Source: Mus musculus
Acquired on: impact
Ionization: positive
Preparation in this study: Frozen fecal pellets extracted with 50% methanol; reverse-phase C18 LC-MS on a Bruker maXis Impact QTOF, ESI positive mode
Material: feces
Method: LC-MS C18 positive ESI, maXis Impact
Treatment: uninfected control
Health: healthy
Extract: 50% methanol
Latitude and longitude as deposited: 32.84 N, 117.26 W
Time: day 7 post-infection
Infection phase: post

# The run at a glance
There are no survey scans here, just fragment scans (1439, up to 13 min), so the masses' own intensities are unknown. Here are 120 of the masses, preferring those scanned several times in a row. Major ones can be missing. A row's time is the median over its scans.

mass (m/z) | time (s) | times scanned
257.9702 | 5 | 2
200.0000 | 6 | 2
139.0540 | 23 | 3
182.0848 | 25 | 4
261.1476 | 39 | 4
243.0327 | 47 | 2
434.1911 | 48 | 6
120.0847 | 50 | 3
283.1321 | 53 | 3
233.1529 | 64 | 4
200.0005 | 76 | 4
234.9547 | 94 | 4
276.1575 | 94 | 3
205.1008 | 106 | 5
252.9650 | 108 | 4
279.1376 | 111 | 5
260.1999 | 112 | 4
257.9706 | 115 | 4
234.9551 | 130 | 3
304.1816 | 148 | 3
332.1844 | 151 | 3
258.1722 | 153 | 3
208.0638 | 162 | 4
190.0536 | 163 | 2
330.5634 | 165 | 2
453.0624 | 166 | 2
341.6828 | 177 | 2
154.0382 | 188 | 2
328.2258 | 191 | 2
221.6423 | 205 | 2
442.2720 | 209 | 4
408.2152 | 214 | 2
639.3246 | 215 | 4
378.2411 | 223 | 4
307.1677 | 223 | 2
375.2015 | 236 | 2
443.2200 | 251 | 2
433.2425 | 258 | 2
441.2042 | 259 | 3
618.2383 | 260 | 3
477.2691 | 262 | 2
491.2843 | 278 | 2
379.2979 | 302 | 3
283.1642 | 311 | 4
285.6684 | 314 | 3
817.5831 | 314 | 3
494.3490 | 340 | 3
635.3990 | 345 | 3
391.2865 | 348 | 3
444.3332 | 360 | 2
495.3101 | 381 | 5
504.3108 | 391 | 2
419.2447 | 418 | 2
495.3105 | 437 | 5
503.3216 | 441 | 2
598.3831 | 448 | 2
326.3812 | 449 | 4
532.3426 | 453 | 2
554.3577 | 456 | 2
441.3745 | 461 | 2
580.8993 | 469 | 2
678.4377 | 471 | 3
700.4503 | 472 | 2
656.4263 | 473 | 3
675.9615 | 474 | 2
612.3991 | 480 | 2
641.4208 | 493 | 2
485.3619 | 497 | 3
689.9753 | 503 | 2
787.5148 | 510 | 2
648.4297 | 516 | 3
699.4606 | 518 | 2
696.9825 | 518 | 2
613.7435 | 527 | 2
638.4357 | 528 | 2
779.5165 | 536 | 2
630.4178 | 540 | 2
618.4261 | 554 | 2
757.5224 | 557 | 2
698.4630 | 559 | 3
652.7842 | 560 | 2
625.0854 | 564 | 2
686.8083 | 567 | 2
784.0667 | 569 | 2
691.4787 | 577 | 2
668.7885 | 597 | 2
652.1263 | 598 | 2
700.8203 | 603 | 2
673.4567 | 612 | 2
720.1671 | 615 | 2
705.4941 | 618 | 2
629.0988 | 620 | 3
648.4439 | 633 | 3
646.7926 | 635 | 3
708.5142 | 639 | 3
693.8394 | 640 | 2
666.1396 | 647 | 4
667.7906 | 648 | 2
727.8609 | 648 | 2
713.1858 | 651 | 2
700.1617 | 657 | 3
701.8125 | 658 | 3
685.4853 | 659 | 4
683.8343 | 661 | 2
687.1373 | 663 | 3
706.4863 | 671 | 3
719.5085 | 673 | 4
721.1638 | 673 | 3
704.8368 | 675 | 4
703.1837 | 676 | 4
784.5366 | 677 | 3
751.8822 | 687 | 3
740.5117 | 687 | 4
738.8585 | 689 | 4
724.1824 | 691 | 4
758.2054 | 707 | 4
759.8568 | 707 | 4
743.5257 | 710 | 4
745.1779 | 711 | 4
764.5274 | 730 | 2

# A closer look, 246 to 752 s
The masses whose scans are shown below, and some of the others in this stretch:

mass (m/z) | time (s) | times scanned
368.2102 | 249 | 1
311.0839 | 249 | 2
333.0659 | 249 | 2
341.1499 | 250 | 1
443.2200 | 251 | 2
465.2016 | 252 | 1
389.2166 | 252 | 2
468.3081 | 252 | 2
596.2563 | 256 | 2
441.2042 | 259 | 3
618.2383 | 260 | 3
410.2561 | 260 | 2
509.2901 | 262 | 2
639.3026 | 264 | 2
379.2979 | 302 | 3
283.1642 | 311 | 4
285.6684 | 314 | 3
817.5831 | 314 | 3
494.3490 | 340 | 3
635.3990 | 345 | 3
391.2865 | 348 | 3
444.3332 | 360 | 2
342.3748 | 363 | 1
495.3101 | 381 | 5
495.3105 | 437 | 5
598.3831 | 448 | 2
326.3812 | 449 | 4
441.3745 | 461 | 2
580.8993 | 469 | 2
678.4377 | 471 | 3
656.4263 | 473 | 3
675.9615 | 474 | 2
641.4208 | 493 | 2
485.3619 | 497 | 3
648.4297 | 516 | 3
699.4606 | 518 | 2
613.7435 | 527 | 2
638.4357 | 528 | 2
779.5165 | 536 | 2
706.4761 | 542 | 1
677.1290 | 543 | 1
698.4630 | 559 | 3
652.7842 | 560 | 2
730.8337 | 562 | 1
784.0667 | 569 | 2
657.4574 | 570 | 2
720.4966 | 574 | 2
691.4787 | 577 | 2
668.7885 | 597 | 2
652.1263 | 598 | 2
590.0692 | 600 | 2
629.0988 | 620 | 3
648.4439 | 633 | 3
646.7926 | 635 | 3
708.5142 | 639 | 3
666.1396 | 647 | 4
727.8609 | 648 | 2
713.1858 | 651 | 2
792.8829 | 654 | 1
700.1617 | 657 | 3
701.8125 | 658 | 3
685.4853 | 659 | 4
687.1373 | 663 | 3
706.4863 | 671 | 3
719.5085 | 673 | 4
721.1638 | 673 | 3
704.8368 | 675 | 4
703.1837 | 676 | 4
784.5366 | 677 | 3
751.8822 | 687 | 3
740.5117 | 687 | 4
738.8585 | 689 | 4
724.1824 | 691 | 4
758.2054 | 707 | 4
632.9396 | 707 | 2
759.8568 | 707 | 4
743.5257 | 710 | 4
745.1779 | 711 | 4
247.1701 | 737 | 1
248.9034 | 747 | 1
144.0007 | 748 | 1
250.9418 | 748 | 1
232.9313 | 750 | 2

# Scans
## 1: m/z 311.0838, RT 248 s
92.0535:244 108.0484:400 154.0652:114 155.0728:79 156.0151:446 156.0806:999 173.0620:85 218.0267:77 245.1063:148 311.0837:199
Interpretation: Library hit: Sulfadimethoxine; C12H14N4O4S; [M+H]+; COc1cc(NS(=O)(=O)c2ccc(N)cc2)nc(OC)n1. Alternative with the same formula: Sulfadoxine (COc1ncnc(NS(=O)(=O)c2ccc(N)cc2)c1OC).
Peaks:
- 311.0837 = precursor
- 245.1063 = C12H13N4O2+
- 156.0806 = C11H10N+
- 108.0484 = C3H10NOS+
- 92.0535 = C3H10NS+

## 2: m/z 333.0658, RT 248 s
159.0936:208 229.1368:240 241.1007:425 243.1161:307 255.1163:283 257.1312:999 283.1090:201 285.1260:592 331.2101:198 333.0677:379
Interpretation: Appears at about the same time as scan 1, and together they fit one molecule, C12H14N4O4S, as [M+H]+ there and [M+Na]+ here. The ion is then C12H14N4NaO4S+.

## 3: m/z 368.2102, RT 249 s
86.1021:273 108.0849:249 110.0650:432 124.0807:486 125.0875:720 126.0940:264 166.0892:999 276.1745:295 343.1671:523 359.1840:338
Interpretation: Unassigned.

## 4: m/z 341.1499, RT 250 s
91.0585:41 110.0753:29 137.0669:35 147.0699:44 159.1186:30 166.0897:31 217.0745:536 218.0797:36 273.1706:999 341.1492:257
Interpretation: Best ion formula, uncertain: C17H22N2NaO4+. This ion alone may not settle the call. Much of the strong signal is not assigned to this ion.

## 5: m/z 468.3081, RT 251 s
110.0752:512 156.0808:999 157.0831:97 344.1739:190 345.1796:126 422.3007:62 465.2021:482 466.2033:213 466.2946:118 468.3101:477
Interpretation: Best ion formula, uncertain: C24H42N3O6+. A better scan would help confirm this.

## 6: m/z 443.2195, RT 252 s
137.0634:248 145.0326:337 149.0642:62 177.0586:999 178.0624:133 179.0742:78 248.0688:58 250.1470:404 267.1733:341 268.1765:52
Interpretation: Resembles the [M+H]+ spectrum of Diferuloyl putrescine (COc1cc(C=CC(=O)NCCCCNC(=O)C=Cc2ccc(O)c(OC)c2)ccc1O, m/z 441.2020); the precursor differs by +H2. That gives C24H30N2O6 ([M+H]+). The link is tentative.
Peaks:
- 267.1733 = C14H23N2O3+
- 250.1470 = C14H20NO3+

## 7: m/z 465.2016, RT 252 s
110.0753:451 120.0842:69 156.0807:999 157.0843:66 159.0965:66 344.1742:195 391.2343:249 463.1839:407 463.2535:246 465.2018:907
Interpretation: Elutes with scan 6, and together they fit one molecule, C24H30N2O6, as [M+H]+ there and [M+Na]+ here. The ion is then C24H30N2NaO6+.

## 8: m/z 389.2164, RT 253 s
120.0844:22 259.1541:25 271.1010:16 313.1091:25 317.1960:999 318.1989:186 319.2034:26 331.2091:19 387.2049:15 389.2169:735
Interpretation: Best ion formula, uncertain: C17H34NaO8+. (p = 0.80).
Candidates for C17H34O8 [M+Na]+, with the chance of each:
- CCCCOCCOCCOCCOCCOCCOCCC(=O)O (0.37)
- none of these (0.63)

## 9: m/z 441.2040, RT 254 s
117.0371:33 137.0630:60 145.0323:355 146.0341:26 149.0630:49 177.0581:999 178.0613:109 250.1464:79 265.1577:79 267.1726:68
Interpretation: C24H28N2O6, seen as [M+H]+; assigned to Diferuloyl putrescine, COc1cc(C=CC(=O)NCCCCNC(=O)C=Cc2ccc(O)c(OC)c2)ccc1O. (p = 0.92). Likely class: Cinnamic acids and derivatives.
Peaks:
- 267.1726 = C14H23N2O3+
- 265.1577 = C14H21N2O3+
- 250.1464 = C14H20NO3+
Candidates for C24H28N2O6 [M+H]+, with the chance of each:
- Diferuloyl putrescine, COc1cc(C=CC(=O)NCCCCNC(=O)C=Cc2ccc(O)c(OC)c2)ccc1O (0.92)
- none of these (0.08)

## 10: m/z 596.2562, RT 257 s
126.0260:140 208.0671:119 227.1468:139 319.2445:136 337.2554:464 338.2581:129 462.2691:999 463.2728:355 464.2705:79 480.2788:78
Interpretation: [M+H]+ of C26H45NO10S2; a weak lead is 3-Sulfocholyltaurine, CC(CCC(=O)NCCS(=O)(=O)O)C1CCC2C3C(O)CC4CC(OS(=O)(=O)O)CCC4(C)C3CC(O)C12C or something close to it. (p = 0.53).
Peaks:
- 227.1468 = C13H23OS+
Candidates for C26H45NO10S2 [M+H]+, with the chance of each:
- 3-Sulfocholyltaurine, CC(CCC(=O)NCCS(=O)(=O)O)C1CCC2C3C(O)CC4CC(OS(=O)(=O)O)CCC4(C)C3CC(O)C12C (0.40)
- CC(CCC(=O)NCCS(=O)(=O)O)C1CCC2C3C(OS(=O)(=O)O)CC4CC(O)CCC4(C)C3CC(O)C12C (0.13)
- CC(CCC(=O)NCCS(=O)(=O)O)C1CCC2C3C(OS(=O)(=O)O)C(O)C4CC(O)CCC4(C)C3CCC12C (0.06)
- none of these (0.41)

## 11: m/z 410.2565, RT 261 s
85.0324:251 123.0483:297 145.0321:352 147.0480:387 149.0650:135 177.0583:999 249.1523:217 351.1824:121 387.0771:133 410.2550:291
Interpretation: Best ion formula, uncertain: C22H36NO6+. Much of the strong signal is not assigned to this ion.

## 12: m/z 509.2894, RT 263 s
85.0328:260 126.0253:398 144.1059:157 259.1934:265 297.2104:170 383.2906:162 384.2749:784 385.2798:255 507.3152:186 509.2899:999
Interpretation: Likely formula C23H44N2O8S ([M+H]+, ion C23H45N2O8S+). (p = 0.91). Likely class: Fatty Acyls.
Peaks:
- 509.2899 = precursor
- 384.2749 = C21H38NO5+
- 383.2906 = C21H39N2O4+
- 259.1934 = C14H27O4+
Candidates for C23H44N2O8S [M+H]+, with the chance of each:
- C[N+](C)(C)CC(CC(=O)[O-])OC(=O)CCCCCCCCCCCCC(=O)NCCS(=O)(=O)O (in silico) (0.22)
- none of these (0.78)

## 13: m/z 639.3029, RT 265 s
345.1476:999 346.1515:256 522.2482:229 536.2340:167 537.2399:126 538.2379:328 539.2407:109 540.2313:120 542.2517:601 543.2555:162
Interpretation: Best ion formula, uncertain: C33H43N4O9+. A better scan would help confirm this. (p = 0.70).
Peaks:
- 542.2517 = C28H36N3O8+
- 538.2379 = C32H32N3O5+
- 537.2399 = C28H33N4O7+
- 536.2340 = C30H34NO8+

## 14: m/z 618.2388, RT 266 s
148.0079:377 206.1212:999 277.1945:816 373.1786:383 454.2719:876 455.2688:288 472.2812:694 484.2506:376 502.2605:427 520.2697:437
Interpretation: Comes out with scan 10, and together they fit one molecule, C26H45NO10S2, as [M+H]+ there and [M+Na]+ here. That would make the ion C26H45NNaO10S2+.
Peaks:
- 206.1212 = C9H20NO2S+
- 148.0079 = C4H6NO3S+

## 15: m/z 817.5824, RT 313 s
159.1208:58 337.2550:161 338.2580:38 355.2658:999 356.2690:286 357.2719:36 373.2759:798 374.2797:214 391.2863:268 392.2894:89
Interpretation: Best ion formula, uncertain: C48H81O10+. (p = 0.72).
Peaks:
- 391.2863 = C24H39O4+
- 373.2759 = C24H37O3+
- 355.2658 = C24H35O2+
- 337.2550 = C24H33O+

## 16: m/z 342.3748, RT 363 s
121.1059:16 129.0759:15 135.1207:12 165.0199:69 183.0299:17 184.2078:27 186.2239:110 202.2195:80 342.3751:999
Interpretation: Likely formula C22H48NO ([M]+, ion C22H48NO+). (p = 0.93).
Peaks:
- 342.3751 = precursor
- 202.2195 = C12H28NO+
- 186.2239 = C12H28N+
- 184.2078 = C12H26N+
Candidates for C22H48NO [M]+, with the chance of each:
- CCCCCCCCCC[N+](C)(C)CCCCCCCCCCO (in silico) (0.23)
- none of these (0.77)

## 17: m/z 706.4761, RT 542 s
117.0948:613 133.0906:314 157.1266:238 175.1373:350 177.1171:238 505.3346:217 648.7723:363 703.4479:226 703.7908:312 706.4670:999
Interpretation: Unassigned.

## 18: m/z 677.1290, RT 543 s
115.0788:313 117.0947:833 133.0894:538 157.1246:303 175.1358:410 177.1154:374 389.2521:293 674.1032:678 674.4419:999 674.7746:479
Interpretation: Not annotated.

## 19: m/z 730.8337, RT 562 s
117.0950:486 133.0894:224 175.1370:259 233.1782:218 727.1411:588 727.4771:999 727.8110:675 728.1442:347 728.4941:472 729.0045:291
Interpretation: Unknown.

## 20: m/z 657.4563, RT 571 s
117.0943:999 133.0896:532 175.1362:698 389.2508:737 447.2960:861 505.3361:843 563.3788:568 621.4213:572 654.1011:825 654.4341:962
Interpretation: Best ion formula, uncertain: C34H66NaO10+. The call may need more than this one scan.

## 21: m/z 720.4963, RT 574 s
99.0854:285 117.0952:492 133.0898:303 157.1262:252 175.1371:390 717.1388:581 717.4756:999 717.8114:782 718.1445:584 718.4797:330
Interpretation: Best ion formula, uncertain: C37H70NO12+. The call may need more than this one scan. Much of the strong signal is not assigned to this ion.

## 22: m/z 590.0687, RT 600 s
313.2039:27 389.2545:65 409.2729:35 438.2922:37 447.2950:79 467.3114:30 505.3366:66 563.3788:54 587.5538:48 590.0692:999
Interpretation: Likely inorganic or metal-containing ion. A better scan would help confirm this. (p = 0.76)

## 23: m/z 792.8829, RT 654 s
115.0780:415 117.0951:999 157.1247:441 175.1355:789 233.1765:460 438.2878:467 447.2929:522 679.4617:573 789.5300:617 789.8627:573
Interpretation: Not annotated.

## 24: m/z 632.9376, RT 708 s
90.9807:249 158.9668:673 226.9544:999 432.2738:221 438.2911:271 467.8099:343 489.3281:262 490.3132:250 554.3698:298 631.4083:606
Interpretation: Likely inorganic or metal-containing ion. A better scan would help confirm this. (p = 0.78)

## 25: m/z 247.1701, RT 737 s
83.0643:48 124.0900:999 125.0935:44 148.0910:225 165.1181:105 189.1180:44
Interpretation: Best ion formula, uncertain: C12H19N6+. A better scan would help confirm this. Much of the strong signal is not assigned to this ion.

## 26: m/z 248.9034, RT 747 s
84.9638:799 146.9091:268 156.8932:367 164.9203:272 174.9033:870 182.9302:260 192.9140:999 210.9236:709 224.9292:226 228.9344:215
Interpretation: Likely inorganic or metal-containing ion. (p = 0.80)

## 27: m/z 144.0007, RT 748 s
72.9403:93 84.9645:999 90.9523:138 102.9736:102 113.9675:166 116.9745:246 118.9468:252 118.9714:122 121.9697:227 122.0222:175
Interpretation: Likely inorganic or metal-containing ion. (p = 0.80)

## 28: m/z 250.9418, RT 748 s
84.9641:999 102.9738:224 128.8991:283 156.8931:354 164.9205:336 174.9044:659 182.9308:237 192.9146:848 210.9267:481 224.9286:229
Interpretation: Likely inorganic or metal-containing ion. (p = 0.80)

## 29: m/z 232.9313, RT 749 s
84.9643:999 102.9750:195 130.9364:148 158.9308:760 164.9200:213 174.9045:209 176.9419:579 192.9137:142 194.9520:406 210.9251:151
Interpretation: Likely inorganic or metal-containing ion. (p = 0.80)

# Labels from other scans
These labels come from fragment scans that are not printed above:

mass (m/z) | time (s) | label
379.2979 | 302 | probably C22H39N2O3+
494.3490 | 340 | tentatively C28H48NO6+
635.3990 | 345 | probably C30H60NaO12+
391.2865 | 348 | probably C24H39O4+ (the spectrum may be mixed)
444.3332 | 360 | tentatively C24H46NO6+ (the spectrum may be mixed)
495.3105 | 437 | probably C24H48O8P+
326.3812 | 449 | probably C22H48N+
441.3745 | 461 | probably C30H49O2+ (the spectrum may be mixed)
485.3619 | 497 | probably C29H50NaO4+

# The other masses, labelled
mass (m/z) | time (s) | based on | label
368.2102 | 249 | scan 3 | unassigned
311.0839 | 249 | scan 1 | putatively Sulfadimethoxine or an isomer, C12H14N4O4S [M+H]+, often an added standard
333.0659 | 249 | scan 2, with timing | probably [M+Na]+ of the molecule that gives 311.0839 (putatively Sulfadimethoxine or an isomer), often an added standard
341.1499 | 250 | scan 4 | tentatively C17H22N2NaO4+ (the spectrum may be mixed)
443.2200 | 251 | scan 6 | probably C24H30N2O6 [M+H]+
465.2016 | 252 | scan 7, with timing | probably [M+Na]+ of the molecule that gives 443.2200 (C24H30N2O6)
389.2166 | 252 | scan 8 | tentatively C17H34NaO8+
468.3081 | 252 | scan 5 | tentatively C24H42N3O6+
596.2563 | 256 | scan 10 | tentatively 3-Sulfocholyltaurine or an isomer, C26H45NO10S2 [M+H]+
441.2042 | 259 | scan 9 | Diferuloyl putrescine, C24H28N2O6 [M+H]+
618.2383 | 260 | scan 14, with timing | probably [M+Na]+ of the molecule that gives 596.2563 (tentatively 3-Sulfocholyltaurine or an isomer)
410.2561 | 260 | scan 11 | tentatively C22H36NO6+ (the spectrum may be mixed)
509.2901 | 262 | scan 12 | probably C23H44N2O8S [M+H]+
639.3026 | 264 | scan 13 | tentatively C33H43N4O9+
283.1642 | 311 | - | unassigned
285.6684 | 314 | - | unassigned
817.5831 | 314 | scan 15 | tentatively C48H81O10+
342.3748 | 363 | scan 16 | probably C22H48NO [M]+
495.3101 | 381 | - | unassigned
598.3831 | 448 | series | probably a PEG-type polymer or detergent, in a series with steps of C2H4O
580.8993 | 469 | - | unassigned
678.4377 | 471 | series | probably a PEG-type polymer or detergent, in a series with steps of C2H4O
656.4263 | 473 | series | probably a PEG-type polymer or detergent, in a series with steps of C2H4O
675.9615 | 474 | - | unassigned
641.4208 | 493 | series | probably a PEG-type polymer or detergent, in a series with steps of C2H4O
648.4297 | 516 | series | probably a PEG-type polymer or detergent, in a series with steps of C2H4O
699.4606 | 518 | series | probably a PEG-type polymer or detergent, in a series with steps of C2H4O
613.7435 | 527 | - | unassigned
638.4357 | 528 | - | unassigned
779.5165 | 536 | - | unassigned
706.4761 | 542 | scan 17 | unassigned
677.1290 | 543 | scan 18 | unassigned
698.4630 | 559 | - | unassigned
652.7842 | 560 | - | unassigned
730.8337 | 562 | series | probably a PEG-type polymer or detergent, in a series with steps of C2H4O
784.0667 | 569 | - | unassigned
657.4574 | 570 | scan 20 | tentatively C34H66NaO10+, in a PEG-type series, so probably a contaminant
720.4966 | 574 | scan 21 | tentatively C37H70NO12+ (the spectrum may be mixed)
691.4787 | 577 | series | probably a PEG-type polymer or detergent, in a series with steps of C2H4O
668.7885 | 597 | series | probably a PEG-type polymer or detergent, in a series with steps of C2H4O
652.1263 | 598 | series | probably a PEG-type polymer or detergent, in a series with steps of C2H4O
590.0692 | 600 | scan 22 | probably an inorganic or metal-containing ion
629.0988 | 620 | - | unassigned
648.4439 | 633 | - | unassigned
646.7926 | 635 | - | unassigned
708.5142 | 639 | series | probably a PEG-type polymer or detergent, in a series with steps of C2H4O
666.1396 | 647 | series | probably a PEG-type polymer or detergent, in a series with steps of C2H4O
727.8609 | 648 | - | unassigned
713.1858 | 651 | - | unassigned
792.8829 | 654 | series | probably a PEG-type polymer or detergent, in a series with steps of C2H4O
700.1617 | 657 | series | probably a PEG-type polymer or detergent, in a series with steps of C2H4O
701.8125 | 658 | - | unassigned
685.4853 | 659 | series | probably a PEG-type polymer or detergent, in a series with steps of C2H4O
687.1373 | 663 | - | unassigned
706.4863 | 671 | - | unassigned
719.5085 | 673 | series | probably a PEG-type polymer or detergent, in a series with steps of C2H4O
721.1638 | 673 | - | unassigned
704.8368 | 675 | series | probably a PEG-type polymer or detergent, in a series with steps of C2H4O
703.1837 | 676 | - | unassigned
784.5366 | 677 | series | probably a PEG-type polymer or detergent, in a series with steps of C2H4O
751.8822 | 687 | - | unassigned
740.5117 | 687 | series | probably a PEG-type polymer or detergent, in a series with steps of C2H4O
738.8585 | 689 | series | probably a PEG-type polymer or detergent, in a series with steps of C2H4O
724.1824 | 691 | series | probably a PEG-type polymer or detergent, in a series with steps of C2H4O
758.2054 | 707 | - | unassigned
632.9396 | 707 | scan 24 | probably an inorganic or metal-containing ion
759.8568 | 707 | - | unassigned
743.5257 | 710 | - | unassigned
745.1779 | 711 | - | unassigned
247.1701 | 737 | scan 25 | tentatively C12H19N6+ (the spectrum may be mixed)
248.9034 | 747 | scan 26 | probably an inorganic or metal-containing ion
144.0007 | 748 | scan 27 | probably an inorganic or metal-containing ion
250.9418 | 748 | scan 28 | probably an inorganic or metal-containing ion
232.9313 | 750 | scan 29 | probably an inorganic or metal-containing ion

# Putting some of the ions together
- At 249 s, 2 masses probably come from one molecule, putatively Sulfadimethoxine or an isomer (C12H14N4O4S), often an added standard: 311.0839 [M+H]+ and 333.0659 [M+Na]+.
- At 251 s, 2 masses probably come from one molecule, C24H30N2O6: 443.2200 [M+H]+ and 465.2016 [M+Na]+.
- At 256 s, 2 masses probably come from one molecule, tentatively 3-Sulfocholyltaurine or an isomer (C26H45NO10S2): 596.2563 [M+H]+ and 618.2383 [M+Na]+.